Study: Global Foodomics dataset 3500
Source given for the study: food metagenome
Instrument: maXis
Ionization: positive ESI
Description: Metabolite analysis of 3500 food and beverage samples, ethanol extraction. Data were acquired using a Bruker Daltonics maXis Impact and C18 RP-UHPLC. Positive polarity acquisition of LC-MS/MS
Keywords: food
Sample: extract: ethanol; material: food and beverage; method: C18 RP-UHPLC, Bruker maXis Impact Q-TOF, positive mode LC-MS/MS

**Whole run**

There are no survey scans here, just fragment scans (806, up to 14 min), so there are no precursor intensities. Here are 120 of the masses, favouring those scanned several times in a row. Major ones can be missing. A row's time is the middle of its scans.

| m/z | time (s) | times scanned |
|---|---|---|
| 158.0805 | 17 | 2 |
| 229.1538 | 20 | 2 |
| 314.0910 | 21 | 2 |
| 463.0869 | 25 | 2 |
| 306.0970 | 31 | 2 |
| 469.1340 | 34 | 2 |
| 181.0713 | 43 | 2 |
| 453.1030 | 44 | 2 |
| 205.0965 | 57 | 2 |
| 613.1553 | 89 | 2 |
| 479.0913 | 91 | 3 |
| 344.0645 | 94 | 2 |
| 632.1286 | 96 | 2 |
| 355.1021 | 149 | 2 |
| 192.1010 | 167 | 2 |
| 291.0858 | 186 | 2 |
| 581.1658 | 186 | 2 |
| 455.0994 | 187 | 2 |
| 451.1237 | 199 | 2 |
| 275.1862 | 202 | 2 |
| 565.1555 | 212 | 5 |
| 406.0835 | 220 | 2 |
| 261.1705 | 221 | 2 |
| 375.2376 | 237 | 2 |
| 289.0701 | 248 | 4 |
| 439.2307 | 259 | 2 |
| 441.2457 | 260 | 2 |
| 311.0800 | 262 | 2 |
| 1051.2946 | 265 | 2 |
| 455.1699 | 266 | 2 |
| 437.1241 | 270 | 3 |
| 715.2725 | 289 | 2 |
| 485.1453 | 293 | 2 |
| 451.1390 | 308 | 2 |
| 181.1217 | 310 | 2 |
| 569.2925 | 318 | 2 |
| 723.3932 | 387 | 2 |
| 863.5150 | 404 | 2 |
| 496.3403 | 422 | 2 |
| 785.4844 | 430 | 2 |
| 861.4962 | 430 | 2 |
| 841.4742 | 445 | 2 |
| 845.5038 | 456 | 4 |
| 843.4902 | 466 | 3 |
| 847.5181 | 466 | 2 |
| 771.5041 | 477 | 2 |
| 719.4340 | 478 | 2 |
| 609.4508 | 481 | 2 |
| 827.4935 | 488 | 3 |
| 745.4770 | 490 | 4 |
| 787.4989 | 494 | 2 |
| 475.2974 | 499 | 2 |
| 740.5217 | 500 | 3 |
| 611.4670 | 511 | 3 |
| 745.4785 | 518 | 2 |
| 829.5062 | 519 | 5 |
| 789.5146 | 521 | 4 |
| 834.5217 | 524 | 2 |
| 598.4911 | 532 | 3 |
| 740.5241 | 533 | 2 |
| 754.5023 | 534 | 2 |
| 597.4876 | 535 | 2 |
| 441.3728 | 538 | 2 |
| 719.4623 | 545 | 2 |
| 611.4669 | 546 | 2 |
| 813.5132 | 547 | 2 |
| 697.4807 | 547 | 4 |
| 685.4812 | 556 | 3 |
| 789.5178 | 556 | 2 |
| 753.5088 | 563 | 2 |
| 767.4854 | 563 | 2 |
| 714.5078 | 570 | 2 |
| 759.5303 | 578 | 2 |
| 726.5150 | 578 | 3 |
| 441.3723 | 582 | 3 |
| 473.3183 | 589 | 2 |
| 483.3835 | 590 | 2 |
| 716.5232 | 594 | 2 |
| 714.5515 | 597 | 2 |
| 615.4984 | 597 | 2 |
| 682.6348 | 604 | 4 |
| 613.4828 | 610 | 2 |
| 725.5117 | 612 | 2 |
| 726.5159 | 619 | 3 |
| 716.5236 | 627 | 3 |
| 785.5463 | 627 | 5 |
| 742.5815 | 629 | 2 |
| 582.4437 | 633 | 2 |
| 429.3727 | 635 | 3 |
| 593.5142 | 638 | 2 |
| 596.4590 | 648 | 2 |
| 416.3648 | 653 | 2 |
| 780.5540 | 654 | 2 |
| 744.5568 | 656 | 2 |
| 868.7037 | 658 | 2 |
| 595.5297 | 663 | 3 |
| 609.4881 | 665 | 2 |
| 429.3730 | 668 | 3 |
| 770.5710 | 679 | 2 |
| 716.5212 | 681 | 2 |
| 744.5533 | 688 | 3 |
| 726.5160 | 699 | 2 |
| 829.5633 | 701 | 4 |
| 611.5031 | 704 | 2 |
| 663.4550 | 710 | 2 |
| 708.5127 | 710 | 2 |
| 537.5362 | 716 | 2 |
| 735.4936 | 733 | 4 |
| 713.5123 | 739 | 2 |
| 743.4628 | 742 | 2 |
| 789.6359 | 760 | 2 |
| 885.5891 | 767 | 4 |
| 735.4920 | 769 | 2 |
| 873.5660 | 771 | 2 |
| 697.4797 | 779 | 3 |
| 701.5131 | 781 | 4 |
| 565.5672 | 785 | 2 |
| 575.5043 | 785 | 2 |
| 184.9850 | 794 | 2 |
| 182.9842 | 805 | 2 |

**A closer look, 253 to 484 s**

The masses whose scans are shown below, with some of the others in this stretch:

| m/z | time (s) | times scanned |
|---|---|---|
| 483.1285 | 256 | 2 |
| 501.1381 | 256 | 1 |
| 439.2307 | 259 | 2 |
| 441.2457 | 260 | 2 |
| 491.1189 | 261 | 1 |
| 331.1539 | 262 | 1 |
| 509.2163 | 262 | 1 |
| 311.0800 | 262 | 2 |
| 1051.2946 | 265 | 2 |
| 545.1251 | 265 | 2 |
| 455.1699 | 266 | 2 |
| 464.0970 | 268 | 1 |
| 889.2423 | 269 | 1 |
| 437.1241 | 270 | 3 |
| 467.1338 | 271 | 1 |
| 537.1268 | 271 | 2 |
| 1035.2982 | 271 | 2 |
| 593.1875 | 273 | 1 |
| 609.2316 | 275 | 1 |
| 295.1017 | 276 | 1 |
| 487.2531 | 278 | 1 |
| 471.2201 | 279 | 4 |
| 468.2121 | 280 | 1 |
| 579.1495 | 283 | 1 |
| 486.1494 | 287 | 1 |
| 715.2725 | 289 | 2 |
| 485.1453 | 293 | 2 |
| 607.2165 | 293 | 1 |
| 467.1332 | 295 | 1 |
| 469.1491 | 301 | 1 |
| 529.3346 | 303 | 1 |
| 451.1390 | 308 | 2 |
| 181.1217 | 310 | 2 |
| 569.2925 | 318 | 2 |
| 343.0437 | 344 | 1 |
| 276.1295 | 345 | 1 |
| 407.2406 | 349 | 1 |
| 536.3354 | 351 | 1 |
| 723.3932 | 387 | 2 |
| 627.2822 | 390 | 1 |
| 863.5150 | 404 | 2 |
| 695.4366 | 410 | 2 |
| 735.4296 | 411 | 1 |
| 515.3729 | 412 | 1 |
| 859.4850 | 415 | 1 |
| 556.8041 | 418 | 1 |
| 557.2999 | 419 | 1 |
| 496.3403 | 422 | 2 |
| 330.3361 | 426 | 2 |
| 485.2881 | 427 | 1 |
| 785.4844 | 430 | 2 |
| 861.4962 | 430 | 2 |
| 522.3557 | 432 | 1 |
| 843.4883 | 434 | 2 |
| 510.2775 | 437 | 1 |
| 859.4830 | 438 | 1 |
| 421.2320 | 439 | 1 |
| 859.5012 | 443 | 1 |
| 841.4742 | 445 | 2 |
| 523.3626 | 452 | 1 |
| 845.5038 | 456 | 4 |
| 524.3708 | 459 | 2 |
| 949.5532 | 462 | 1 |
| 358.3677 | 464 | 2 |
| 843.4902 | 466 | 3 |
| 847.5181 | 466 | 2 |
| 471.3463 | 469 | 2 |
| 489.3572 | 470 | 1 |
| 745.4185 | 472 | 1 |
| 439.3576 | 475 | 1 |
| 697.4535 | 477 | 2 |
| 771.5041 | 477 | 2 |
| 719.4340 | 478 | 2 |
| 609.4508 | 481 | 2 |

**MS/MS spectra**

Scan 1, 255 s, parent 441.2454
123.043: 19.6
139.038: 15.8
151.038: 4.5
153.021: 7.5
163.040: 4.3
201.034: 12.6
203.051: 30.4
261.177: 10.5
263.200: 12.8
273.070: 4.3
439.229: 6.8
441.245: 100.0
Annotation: Likely formula C21H38O8 ([M+Na]+, ion C21H38NaO8+). This scan alone may not settle the call. (p = 0.87).
Peak assignments: m/z 123.043 C7H7O2+; m/z 139.038 C7H7O3+; m/z 151.038 C8H7O3+; m/z 163.040 C9H7O3+; m/z 203.051 C6H12NaO6+; m/z 441.245 C21H38NaO8+ (precursor)

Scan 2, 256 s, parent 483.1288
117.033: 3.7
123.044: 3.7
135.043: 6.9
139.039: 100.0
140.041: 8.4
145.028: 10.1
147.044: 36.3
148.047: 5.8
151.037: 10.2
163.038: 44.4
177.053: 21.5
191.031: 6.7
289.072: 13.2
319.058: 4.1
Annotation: [M+H]+ of C25H22O10; a weak lead is Epigallocatechin-3-O-ferulate, COc1cc(C=CC(=O)OC2Cc3c(O)cc(O)cc3OC2c2cc(O)c(O)c(O)c2)ccc1O or something close to it. (p = 0.52). Likely class: Flavonoids.
Structure candidates for C25H22O10 [M+H]+, most likely first: 0.36 Epigallocatechin-3-O-ferulate, COc1cc(C=CC(=O)OC2Cc3c(O)cc(O)cc3OC2c2cc(O)c(O)c(O)c2)ccc1O; 0.64 not listed
Peak assignments: m/z 135.043 C8H7O2+; m/z 139.039 C7H7O3+; m/z 145.028 C9H5O2+; m/z 147.044 C9H7O2+; m/z 151.037 C8H7O3+; m/z 163.038 C9H7O3+; m/z 177.053 C10H9O3+; m/z 319.058 C19H11O5+

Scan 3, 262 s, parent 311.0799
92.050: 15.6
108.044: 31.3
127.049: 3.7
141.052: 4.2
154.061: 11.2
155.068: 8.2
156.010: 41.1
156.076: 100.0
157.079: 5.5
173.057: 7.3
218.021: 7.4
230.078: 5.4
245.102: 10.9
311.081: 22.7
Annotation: Likely Sulfadimethoxine, COc1cc(NS(=O)(=O)c2ccc(N)cc2)nc(OC)n1 (C12H14N4O4S, [M+H]+). (p = 0.79). Likely class: Benzene and substituted derivatives.
Structure candidates for C12H14N4O4S [M+H]+, most likely first: 0.79 Sulfadimethoxine, COc1cc(NS(=O)(=O)c2ccc(N)cc2)nc(OC)n1; 0.09 sulphamoprine, COc1cc(OC)nc(NS(=O)(=O)c2ccc(N)cc2)n1; 0.05 Sulfadoxine, COc1ncnc(NS(=O)(=O)c2ccc(N)cc2)c1OC; 0.07 not listed
Peak assignments: m/z 92.050 C6H6N+ (piece *c1ccc(N)cc1); m/z 108.044 C6H6NO+; m/z 154.061 C6H8N3O2+ (piece *Nc1cc(OC)nc(OC)n1); m/z 156.010 C6H6NO2S+ (piece *S(=O)(=O)c1ccc(N)cc1); m/z 156.076 C6H10N3O2+ (piece *Nc1cc(OC)nc(OC)n1); m/z 218.021 C6H8N3O4S+ (piece *S(=O)(=O)Nc1cc(OC)nc(OC)n1); m/z 245.102 C12H13N4O2+ (H2O2S lost); m/z 311.081 C12H15N4O4S+ (precursor)

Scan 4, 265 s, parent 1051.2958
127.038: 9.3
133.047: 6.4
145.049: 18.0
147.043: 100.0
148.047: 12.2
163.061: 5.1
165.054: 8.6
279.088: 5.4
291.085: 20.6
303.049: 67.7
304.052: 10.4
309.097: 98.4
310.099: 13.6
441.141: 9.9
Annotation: Likely formula C47H54O27 ([M+H]+, ion C47H55O27+). (p = 0.97). Likely class: Flavonoids.
Structure candidates for C47H54O27 [M+H]+, most likely first: 0.11 Camelliquercetiside A, CC1OC(OCC2OC(Oc3c(-c4ccc(O)c(O)c4)oc4cc(O)cc(O)c4c3=O)C(OC(=O)C=Cc3ccc(O)cc3)C(OC3OCC(O)C(O)C3O)C2O)C(O)C(OC2OC(CO)C(O)C(O)C2O)C1O; 0.89 not listed
Peak assignments: m/z 127.038 C6H7O3+; m/z 145.049 C6H9O4+; m/z 147.043 C9H7O2+; m/z 163.061 C6H11O5+; m/z 165.054 C9H9O3+; m/z 279.088 C14H15O6+; m/z 291.085 C15H15O6+; m/z 303.049 C15H11O7+; m/z 309.097 C15H17O7+

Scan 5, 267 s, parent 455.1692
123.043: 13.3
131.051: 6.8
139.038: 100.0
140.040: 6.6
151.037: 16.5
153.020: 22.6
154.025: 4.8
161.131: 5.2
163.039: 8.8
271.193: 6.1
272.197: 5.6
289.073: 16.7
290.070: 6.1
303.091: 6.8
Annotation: Best ion formula, uncertain: C25H27O8+. (p = 0.76).
Peak assignments: m/z 123.043 C7H7O2+; m/z 139.038 C7H7O3+; m/z 151.037 C8H7O3+; m/z 161.131 C12H17+; m/z 163.039 C9H7O3+

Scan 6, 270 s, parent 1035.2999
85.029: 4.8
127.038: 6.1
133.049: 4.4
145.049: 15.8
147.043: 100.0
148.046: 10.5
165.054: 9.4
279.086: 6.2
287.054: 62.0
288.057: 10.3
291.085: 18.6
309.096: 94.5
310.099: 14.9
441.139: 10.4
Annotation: [M+H]+ of C47H54O26; a weak lead is CC1OC(OCC2OC(Oc3c(-c4ccc(O)cc4)oc4cc(O)cc(O)c4c3=O)C(OC(=O)C=Cc3ccc(O)cc3)C(OC3OCC(O)C(O)C3O)C2O)C(O)C(OC2OC(CO)C(O)C(O)C2O)C1O or something close to it. (p = 0.53). Likely class: Flavonoids.
Structure candidates for C47H54O26 [M+H]+, most likely first: 0.40 CC1OC(OCC2OC(Oc3c(-c4ccc(O)cc4)oc4cc(O)cc(O)c4c3=O)C(OC(=O)C=Cc3ccc(O)cc3)C(OC3OCC(O)C(O)C3O)C2O)C(O)C(OC2OC(CO)C(O)C(O)C2O)C1O; 0.04 CC1OC(OCC2OC(Oc3c(-c4ccc(O)cc4)oc4cc(O)cc(O)c4c3=O)C(OC(=O)C=Cc3ccc(O)cc3)C(OC3OC(CO)C(O)C(O)C3O)C2O)C(O)C(OC2OCC(O)C(O)C2O)C1O (in silico); 0.56 not listed
Peak assignments: m/z 85.029 C4H5O2+; m/z 127.038 C6H7O3+; m/z 133.049 C5H9O4+; m/z 145.049 C6H9O4+; m/z 147.043 C9H7O2+; m/z 165.054 C9H9O3+; m/z 279.086 C14H15O6+; m/z 287.054 C15H11O6+; m/z 291.085 C15H15O6+; m/z 309.096 C15H17O7+; m/z 441.139 C20H25O11+

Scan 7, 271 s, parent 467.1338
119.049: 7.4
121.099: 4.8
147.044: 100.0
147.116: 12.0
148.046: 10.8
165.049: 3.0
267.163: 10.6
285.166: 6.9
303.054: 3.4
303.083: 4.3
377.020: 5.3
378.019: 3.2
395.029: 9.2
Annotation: Best ion formula, uncertain: C25H23O9+. This scan alone may not settle the call. (p = 0.83).
Peak assignments: m/z 119.049 C8H7O+; m/z 147.044 C9H7O2+; m/z 147.116 C11H15+; m/z 303.083 C16H15O6+

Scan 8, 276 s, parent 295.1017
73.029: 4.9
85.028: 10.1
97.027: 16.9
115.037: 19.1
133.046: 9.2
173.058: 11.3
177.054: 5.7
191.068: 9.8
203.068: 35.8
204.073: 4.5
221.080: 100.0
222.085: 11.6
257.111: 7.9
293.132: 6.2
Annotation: The ion is C11H19O9+. This scan alone may not settle the call. Some main peaks are unassigned, so the spectrum may be mixed.

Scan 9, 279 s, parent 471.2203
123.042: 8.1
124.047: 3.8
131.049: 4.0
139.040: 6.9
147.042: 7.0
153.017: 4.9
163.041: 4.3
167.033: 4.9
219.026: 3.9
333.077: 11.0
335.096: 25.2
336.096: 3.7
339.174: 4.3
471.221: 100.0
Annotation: Likely formula C21H36O10 ([M+Na]+, ion C21H36NaO10+). (p = 0.77).
Structure candidates for C21H36O10 [M+Na]+, most likely first: 0.13 Linalyl beta-vicianoside, C=CC(C)(CCC=C(C)C)OC1OC(COC2OCC(O)C(O)C2O)C(O)C(O)C1O; 0.13 C=CC(C)(CCC=C(C)C)OC1OC(COC2OC(CO)C(O)C2O)C(O)C(O)C1O; 0.74 not listed
Peak assignments: m/z 123.042 C5H8NaO2+; m/z 131.049 C9H7O+; m/z 153.017 C7H5O4+; m/z 167.033 C8H7O4+; m/z 333.077 C11H18NaO10+; m/z 339.174 C16H28NaO6+; m/z 471.221 C21H36NaO10+ (precursor)

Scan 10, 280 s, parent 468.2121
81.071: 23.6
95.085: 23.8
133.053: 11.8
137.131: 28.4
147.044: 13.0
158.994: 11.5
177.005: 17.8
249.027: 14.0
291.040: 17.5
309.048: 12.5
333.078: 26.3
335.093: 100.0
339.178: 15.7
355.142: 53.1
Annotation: Fragments with one fitting formula: 95.085 C7H11+, 81.071 C6H9+.

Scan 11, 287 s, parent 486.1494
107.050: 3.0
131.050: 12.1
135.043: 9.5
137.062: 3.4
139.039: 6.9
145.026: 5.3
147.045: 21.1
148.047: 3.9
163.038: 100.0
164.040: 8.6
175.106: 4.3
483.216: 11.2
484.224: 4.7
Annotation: Best ion formula, uncertain: C25H25O10+. What was isolated is the M+1 isotope of that ion. (p = 0.54)

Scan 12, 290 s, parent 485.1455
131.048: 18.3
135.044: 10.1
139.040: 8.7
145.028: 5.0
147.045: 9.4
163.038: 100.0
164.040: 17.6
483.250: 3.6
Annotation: [M+H]+ of C25H24O10; a weak lead is O=C(C=Cc1ccccc1)OC1CC(O)(C(=O)O)CC(OC(=O)C=Cc2ccc(O)c(O)c2)C1O or something close to it. (p = 0.52). Likely class: Organooxygen compounds.
Structure candidates for C25H24O10 [M+H]+, most likely first: 0.36 O=C(C=Cc1ccccc1)OC1CC(O)(C(=O)O)CC(OC(=O)C=Cc2ccc(O)c(O)c2)C1O; 0.06 O=C(C=Cc1ccc(O)c(O)c1)OC1CC(O)(C(=O)O)CC(O)C1OC(=O)C=Cc1ccccc1 (in silico); 0.06 O=C(C=Cc1ccccc1)OC1CC(O)(C(=O)O)CC(O)C1OC(=O)C=Cc1ccc(O)c(O)c1 (in silico); 0.52 not listed
Peak assignments: m/z 131.048 C9H7O+; m/z 135.044 C8H7O2+; m/z 139.040 C7H7O3+; m/z 145.028 C9H5O2+; m/z 163.038 C9H7O3+

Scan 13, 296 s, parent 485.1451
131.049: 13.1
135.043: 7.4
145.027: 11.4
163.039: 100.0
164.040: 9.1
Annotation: [M+H]+ of C25H24O10; a weak lead is O=C(C=Cc1ccccc1)OC1CC(O)(C(=O)O)CC(OC(=O)C=Cc2ccc(O)c(O)c2)C1O or something close to it. (p = 0.52). Likely class: Organooxygen compounds.
Structure candidates for C25H24O10 [M+H]+, most likely first: 0.36 O=C(C=Cc1ccccc1)OC1CC(O)(C(=O)O)CC(OC(=O)C=Cc2ccc(O)c(O)c2)C1O; 0.06 O=C(C=Cc1ccc(O)c(O)c1)OC1CC(O)(C(=O)O)CC(O)C1OC(=O)C=Cc1ccccc1 (in silico); 0.06 O=C(C=Cc1ccccc1)OC1CC(O)(C(=O)O)CC(O)C1OC(=O)C=Cc1ccc(O)c(O)c1 (in silico); 0.52 not listed
Peak assignments: m/z 131.049 C9H7O+; m/z 135.043 C8H7O2+; m/z 145.027 C9H5O2+; m/z 163.039 C9H7O3+

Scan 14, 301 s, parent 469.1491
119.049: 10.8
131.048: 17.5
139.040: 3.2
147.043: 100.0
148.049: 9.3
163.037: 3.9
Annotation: Best ion formula, uncertain: C25H25O9+. (p = 0.84).
Peak assignments: m/z 119.049 C8H7O+; m/z 131.048 C9H7O+; m/z 147.043 C9H7O2+

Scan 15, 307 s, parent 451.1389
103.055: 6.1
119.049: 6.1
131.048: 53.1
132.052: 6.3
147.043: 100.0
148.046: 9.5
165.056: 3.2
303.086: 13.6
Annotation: Likely formula C25H22O8 ([M+H]+, ion C25H23O8+). (p = 0.74).
Peak assignments: m/z 103.055 C8H7+; m/z 119.049 C8H7O+; m/z 131.048 C9H7O+; m/z 147.043 C9H7O2+; m/z 303.086 C16H15O6+

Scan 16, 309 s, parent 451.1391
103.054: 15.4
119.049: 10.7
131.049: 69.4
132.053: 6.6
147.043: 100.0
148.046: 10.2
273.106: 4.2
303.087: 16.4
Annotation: Likely formula C25H22O8 ([M+H]+, ion C25H23O8+). (p = 0.74).
Peak assignments: m/z 103.054 C8H7+; m/z 119.049 C8H7O+; m/z 131.049 C9H7O+; m/z 147.043 C9H7O2+; m/z 303.087 C16H15O6+

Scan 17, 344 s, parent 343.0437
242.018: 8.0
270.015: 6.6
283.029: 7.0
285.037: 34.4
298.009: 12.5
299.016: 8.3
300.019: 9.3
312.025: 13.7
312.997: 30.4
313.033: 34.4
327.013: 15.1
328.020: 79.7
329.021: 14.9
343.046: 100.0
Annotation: Tentatively COc1cc2c(=O)oc3c4c(cc5c(=O)oc(c1OC)c2c35)OCO4 (C17H10O8, [M+H]+). (p = 0.50).
Structure candidates for C17H10O8 [M+H]+, most likely first: 0.50 COc1cc2c(=O)oc3c4c(cc5c(=O)oc(c1OC)c2c35)OCO4; 0.50 not listed
Peak assignments: m/z 285.037 C15H9O6+ (C2H2O2 lost); m/z 313.033 C16H9O7+ (CH2O lost); m/z 343.046 C17H11O8+ (precursor)

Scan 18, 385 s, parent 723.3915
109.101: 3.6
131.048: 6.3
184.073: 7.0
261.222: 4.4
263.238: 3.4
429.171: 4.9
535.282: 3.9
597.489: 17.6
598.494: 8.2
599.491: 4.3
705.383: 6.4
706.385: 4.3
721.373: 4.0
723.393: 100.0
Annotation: Neutral losses: H2O to 705.383. Fragments with one fitting formula: 109.101 C8H13+.

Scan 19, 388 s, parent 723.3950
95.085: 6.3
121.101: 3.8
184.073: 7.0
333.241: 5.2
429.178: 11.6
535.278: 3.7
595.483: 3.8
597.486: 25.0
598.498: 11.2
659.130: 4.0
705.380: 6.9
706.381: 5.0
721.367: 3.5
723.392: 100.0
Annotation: Neutral losses: H2O to 705.380. Fragments with one fitting formula: 95.085 C7H11+.

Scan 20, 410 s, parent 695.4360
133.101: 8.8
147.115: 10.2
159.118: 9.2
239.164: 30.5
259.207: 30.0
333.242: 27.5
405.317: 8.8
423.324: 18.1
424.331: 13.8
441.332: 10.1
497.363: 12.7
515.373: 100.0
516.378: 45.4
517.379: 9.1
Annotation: Neutral losses: C6H12O6 to 515.373. Fragments with one fitting formula: 133.101 C10H13+.

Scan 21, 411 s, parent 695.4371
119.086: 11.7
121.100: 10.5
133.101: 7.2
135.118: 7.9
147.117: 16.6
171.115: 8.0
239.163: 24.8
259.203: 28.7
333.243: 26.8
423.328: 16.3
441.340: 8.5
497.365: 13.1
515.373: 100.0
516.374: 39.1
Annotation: Neutral losses: C6H12O6 to 515.373. Fragments with one fitting formula: 147.117 C11H15+, 135.118 C10H15+, 133.101 C10H13+.

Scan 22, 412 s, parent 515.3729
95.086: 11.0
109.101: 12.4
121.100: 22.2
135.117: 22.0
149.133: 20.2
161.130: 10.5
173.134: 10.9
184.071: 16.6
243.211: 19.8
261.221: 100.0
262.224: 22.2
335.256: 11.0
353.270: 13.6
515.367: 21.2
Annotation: Best ion formula, uncertain: C32H51O5+. (p = 0.56).
Peak assignments: m/z 95.086 C7H11+; m/z 109.101 C8H13+; m/z 121.100 C9H13+; m/z 135.117 C10H15+; m/z 149.133 C11H17+; m/z 161.130 C12H17+; m/z 243.211 C18H27+; m/z 261.221 C18H29O+; m/z 335.256 C21H35O3+; m/z 353.270 C21H37O4+; m/z 515.367 C32H51O5+ (precursor)

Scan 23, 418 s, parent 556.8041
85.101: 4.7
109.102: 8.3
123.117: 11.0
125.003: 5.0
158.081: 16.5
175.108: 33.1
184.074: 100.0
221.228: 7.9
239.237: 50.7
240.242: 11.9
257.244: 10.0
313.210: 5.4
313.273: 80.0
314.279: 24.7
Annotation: Fragments with one fitting formula: 123.117 C9H15+, 109.102 C8H13+.

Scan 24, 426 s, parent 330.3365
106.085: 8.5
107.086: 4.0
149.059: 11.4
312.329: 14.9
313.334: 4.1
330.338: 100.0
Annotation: Best ion formula, uncertain: C20H44NO2+.

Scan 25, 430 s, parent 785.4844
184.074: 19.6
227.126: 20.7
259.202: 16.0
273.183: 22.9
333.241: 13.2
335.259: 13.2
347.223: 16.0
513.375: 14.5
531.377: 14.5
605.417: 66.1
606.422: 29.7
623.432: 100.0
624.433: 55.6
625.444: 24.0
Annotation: Neutral losses: C6H10O5 to 623.432, C6H12O6 to 605.417.

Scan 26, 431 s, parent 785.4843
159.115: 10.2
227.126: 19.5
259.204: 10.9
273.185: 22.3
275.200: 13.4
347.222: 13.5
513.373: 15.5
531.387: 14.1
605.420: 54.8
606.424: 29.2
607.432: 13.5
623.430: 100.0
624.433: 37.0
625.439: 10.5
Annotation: Neutral losses: C6H10O5 to 623.430, C6H12O6 to 605.420.

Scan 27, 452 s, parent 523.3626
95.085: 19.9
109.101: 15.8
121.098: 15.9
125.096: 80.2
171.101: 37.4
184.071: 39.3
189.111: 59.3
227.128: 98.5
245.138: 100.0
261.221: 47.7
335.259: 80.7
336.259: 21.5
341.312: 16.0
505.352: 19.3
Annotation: Formula candidates: C31H47N4O3+ 0.15. Neutral losses: H2O to 505.352.

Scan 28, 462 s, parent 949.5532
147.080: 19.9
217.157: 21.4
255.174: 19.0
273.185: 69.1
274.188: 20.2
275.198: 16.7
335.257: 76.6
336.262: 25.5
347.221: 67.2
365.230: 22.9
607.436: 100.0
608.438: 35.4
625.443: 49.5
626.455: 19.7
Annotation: Neutral losses: C12H20O10 to 625.443.

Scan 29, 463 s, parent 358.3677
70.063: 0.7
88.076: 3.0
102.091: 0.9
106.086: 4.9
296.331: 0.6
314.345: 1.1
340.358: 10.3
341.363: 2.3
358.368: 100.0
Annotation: The ion is C22H48NO2+. This scan alone may not settle the call. (p = 0.98).
Structure candidates, most likely first: 0.28 behenic-acid, CCCCCCCCCCCCCCCCCCCCCC(=O)O as [M+NH4]+; 0.03 Stearyldiethanolamine, CCCCCCCCCCCCCCCCCCN(CCO)CCO as [M+H]+; 0.69 not listed
Peak assignments: m/z 88.076 C4H10NO+; m/z 102.091 C5H12NO+; m/z 106.086 C4H12NO2+; m/z 296.331 C20H42N+ (C2H6O2 lost); m/z 340.358 C22H46NO+ (H2O lost); m/z 358.368 C22H48NO2+ (precursor)

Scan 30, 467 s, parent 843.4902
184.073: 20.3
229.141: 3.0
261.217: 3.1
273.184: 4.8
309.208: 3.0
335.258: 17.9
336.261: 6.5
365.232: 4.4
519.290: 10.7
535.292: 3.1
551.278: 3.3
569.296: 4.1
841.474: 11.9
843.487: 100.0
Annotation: Unknown.

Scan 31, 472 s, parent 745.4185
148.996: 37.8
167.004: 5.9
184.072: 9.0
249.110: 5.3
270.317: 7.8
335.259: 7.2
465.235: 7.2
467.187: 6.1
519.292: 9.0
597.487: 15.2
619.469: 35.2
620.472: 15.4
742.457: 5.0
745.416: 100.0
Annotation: No confident match or formula.

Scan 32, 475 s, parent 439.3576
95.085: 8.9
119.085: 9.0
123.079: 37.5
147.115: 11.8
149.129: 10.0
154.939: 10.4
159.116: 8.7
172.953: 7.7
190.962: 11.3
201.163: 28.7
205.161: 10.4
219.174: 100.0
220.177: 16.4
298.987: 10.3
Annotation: Best ion formula, uncertain: C30H47O2+. (p = 0.53).
Peak assignments: m/z 95.085 C7H11+; m/z 119.085 C9H11+; m/z 123.079 C8H11O+; m/z 147.115 C11H15+; m/z 159.116 C12H15+; m/z 201.163 C15H21+; m/z 219.174 C15H23O+

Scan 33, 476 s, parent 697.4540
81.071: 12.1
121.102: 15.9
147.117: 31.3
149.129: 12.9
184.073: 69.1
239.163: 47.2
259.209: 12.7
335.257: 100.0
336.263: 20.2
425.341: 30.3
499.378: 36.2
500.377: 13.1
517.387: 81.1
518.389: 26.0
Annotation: Neutral losses: C6H12O6 to 517.387. Fragments with one fitting formula: 147.117 C11H15+, 121.102 C9H13+, 81.071 C6H9+.

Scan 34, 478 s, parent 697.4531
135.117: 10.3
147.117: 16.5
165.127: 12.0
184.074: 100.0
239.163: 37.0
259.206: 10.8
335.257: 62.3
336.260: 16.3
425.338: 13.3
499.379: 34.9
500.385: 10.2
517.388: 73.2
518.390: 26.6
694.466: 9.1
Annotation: Neutral losses: C6H12O6 to 517.388. Fragments with one fitting formula: 147.117 C11H15+, 135.117 C10H15+.

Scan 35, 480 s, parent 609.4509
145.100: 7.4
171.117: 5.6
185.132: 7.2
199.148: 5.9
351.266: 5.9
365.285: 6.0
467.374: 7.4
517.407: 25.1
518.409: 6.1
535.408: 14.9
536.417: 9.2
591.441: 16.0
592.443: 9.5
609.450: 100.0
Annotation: Best ion formula, uncertain: C39H61O5+. (p = 0.80).
Peak assignments: m/z 145.100 C11H13+; m/z 171.117 C13H15+; m/z 185.132 C14H17+; m/z 199.148 C15H19+; m/z 351.266 C25H35O+; m/z 365.285 C26H37O+; m/z 467.374 C28H51O5+; m/z 517.407 C36H53O2+ (C3H8O3 lost); m/z 535.408 C36H55O3+ (C3H6O2 lost); m/z 591.441 C39H59O4+ (H2O lost); m/z 609.450 C39H61O5+ (precursor)

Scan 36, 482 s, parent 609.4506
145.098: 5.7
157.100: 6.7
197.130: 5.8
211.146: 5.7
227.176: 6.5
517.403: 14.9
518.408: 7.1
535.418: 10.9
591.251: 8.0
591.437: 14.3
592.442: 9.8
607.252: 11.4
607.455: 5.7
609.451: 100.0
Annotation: Best ion formula, uncertain: C39H61O5+. (p = 0.79).
Peak assignments: m/z 157.100 C12H13+; m/z 197.130 C15H17+; m/z 211.146 C16H19+; m/z 517.403 C36H53O2+ (C3H8O3 lost); m/z 591.437 C39H59O4+ (H2O lost); m/z 609.451 C39H61O5+ (precursor)

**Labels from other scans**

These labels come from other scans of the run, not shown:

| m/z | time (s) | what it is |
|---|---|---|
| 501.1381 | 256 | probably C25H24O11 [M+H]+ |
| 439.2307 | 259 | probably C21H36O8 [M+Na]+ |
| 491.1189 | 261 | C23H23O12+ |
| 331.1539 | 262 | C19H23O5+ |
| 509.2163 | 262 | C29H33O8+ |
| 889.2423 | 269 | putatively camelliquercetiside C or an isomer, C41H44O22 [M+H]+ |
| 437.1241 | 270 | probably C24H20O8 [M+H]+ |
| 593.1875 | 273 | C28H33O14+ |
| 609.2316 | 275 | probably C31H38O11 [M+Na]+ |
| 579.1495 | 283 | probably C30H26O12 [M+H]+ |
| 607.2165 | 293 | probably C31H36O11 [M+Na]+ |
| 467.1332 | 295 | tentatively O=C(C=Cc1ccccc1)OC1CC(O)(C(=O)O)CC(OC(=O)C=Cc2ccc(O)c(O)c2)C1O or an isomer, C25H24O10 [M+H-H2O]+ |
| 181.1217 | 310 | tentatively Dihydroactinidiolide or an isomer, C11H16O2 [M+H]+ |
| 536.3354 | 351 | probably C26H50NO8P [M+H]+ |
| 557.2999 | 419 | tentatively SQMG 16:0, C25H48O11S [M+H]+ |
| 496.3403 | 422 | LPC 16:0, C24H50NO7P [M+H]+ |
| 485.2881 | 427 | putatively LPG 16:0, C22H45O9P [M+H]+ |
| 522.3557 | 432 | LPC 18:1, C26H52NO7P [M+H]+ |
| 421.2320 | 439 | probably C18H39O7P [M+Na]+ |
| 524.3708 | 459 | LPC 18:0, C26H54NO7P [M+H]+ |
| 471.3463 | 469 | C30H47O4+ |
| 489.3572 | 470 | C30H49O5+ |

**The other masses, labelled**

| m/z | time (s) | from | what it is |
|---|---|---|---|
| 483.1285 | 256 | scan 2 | tentatively Epigallocatechin-3-O-ferulate or an isomer, C25H22O10 [M+H]+ |
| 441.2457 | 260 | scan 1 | probably C21H38O8 [M+Na]+ |
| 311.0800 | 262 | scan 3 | likely Sulfadimethoxine, C12H14N4O4S [M+H]+, often an added standard |
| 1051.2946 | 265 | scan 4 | probably C47H54O27 [M+H]+ |
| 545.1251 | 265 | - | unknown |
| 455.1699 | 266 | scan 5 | tentatively C25H27O8+ |
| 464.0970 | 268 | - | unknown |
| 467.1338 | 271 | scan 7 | tentatively C25H23O9+ |
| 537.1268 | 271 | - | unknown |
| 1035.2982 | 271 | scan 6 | tentatively CC1OC(OCC2OC(Oc3c(-c4ccc(O)cc4)oc4cc(O)cc(O)c4c3=O)C(OC(=O)C=Cc3ccc(O)cc3)C(OC3OCC(O)C(O)C3O)C2O)C(O)C(OC2OC(CO)C(O)C(O)C2O)C1O or an isomer, C47H54O26 [M+H]+ |
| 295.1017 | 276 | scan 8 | probably C11H19O9+ (the spectrum may be mixed) |
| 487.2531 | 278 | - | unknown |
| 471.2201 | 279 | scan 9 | probably C21H36O10 [M+Na]+ |
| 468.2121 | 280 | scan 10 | unknown |
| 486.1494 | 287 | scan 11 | perhaps an isotope peak of C25H25O10+ |
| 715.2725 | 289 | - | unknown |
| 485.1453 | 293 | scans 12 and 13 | tentatively O=C(C=Cc1ccccc1)OC1CC(O)(C(=O)O)CC(OC(=O)C=Cc2ccc(O)c(O)c2)C1O or an isomer, C25H24O10 [M+H]+ |
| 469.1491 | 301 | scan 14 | tentatively C25H25O9+ |
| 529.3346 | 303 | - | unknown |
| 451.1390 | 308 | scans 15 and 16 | probably C25H22O8 [M+H]+ |
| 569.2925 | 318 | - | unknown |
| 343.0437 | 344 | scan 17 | tentatively COc1cc2c(=O)oc3c4c(cc5c(=O)oc(c1OC)c2c35)OCO4, C17H10O8 [M+H]+ |
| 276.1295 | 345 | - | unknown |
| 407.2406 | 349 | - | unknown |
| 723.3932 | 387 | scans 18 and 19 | unknown |
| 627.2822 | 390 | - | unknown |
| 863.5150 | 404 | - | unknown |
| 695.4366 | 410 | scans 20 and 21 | unknown |
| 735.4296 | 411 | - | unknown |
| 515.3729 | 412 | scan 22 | tentatively C32H51O5+ |
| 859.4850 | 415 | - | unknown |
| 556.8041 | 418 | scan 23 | unknown |
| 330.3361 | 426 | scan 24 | tentatively C20H44NO2+ |
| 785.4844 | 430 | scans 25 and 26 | unknown |
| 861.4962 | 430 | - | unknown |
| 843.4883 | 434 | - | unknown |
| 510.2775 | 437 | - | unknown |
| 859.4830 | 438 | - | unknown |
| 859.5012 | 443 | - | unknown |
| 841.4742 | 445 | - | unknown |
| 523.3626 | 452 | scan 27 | unknown |
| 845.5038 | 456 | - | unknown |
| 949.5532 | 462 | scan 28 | unknown |
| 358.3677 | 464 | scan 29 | probably C22H48NO2+ |
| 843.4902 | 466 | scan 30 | unknown |
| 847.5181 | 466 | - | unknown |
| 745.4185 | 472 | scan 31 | unknown |
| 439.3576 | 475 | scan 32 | tentatively C30H47O2+ |
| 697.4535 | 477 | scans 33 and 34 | unknown |
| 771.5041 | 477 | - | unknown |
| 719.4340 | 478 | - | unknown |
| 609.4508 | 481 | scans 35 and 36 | tentatively C39H61O5+ |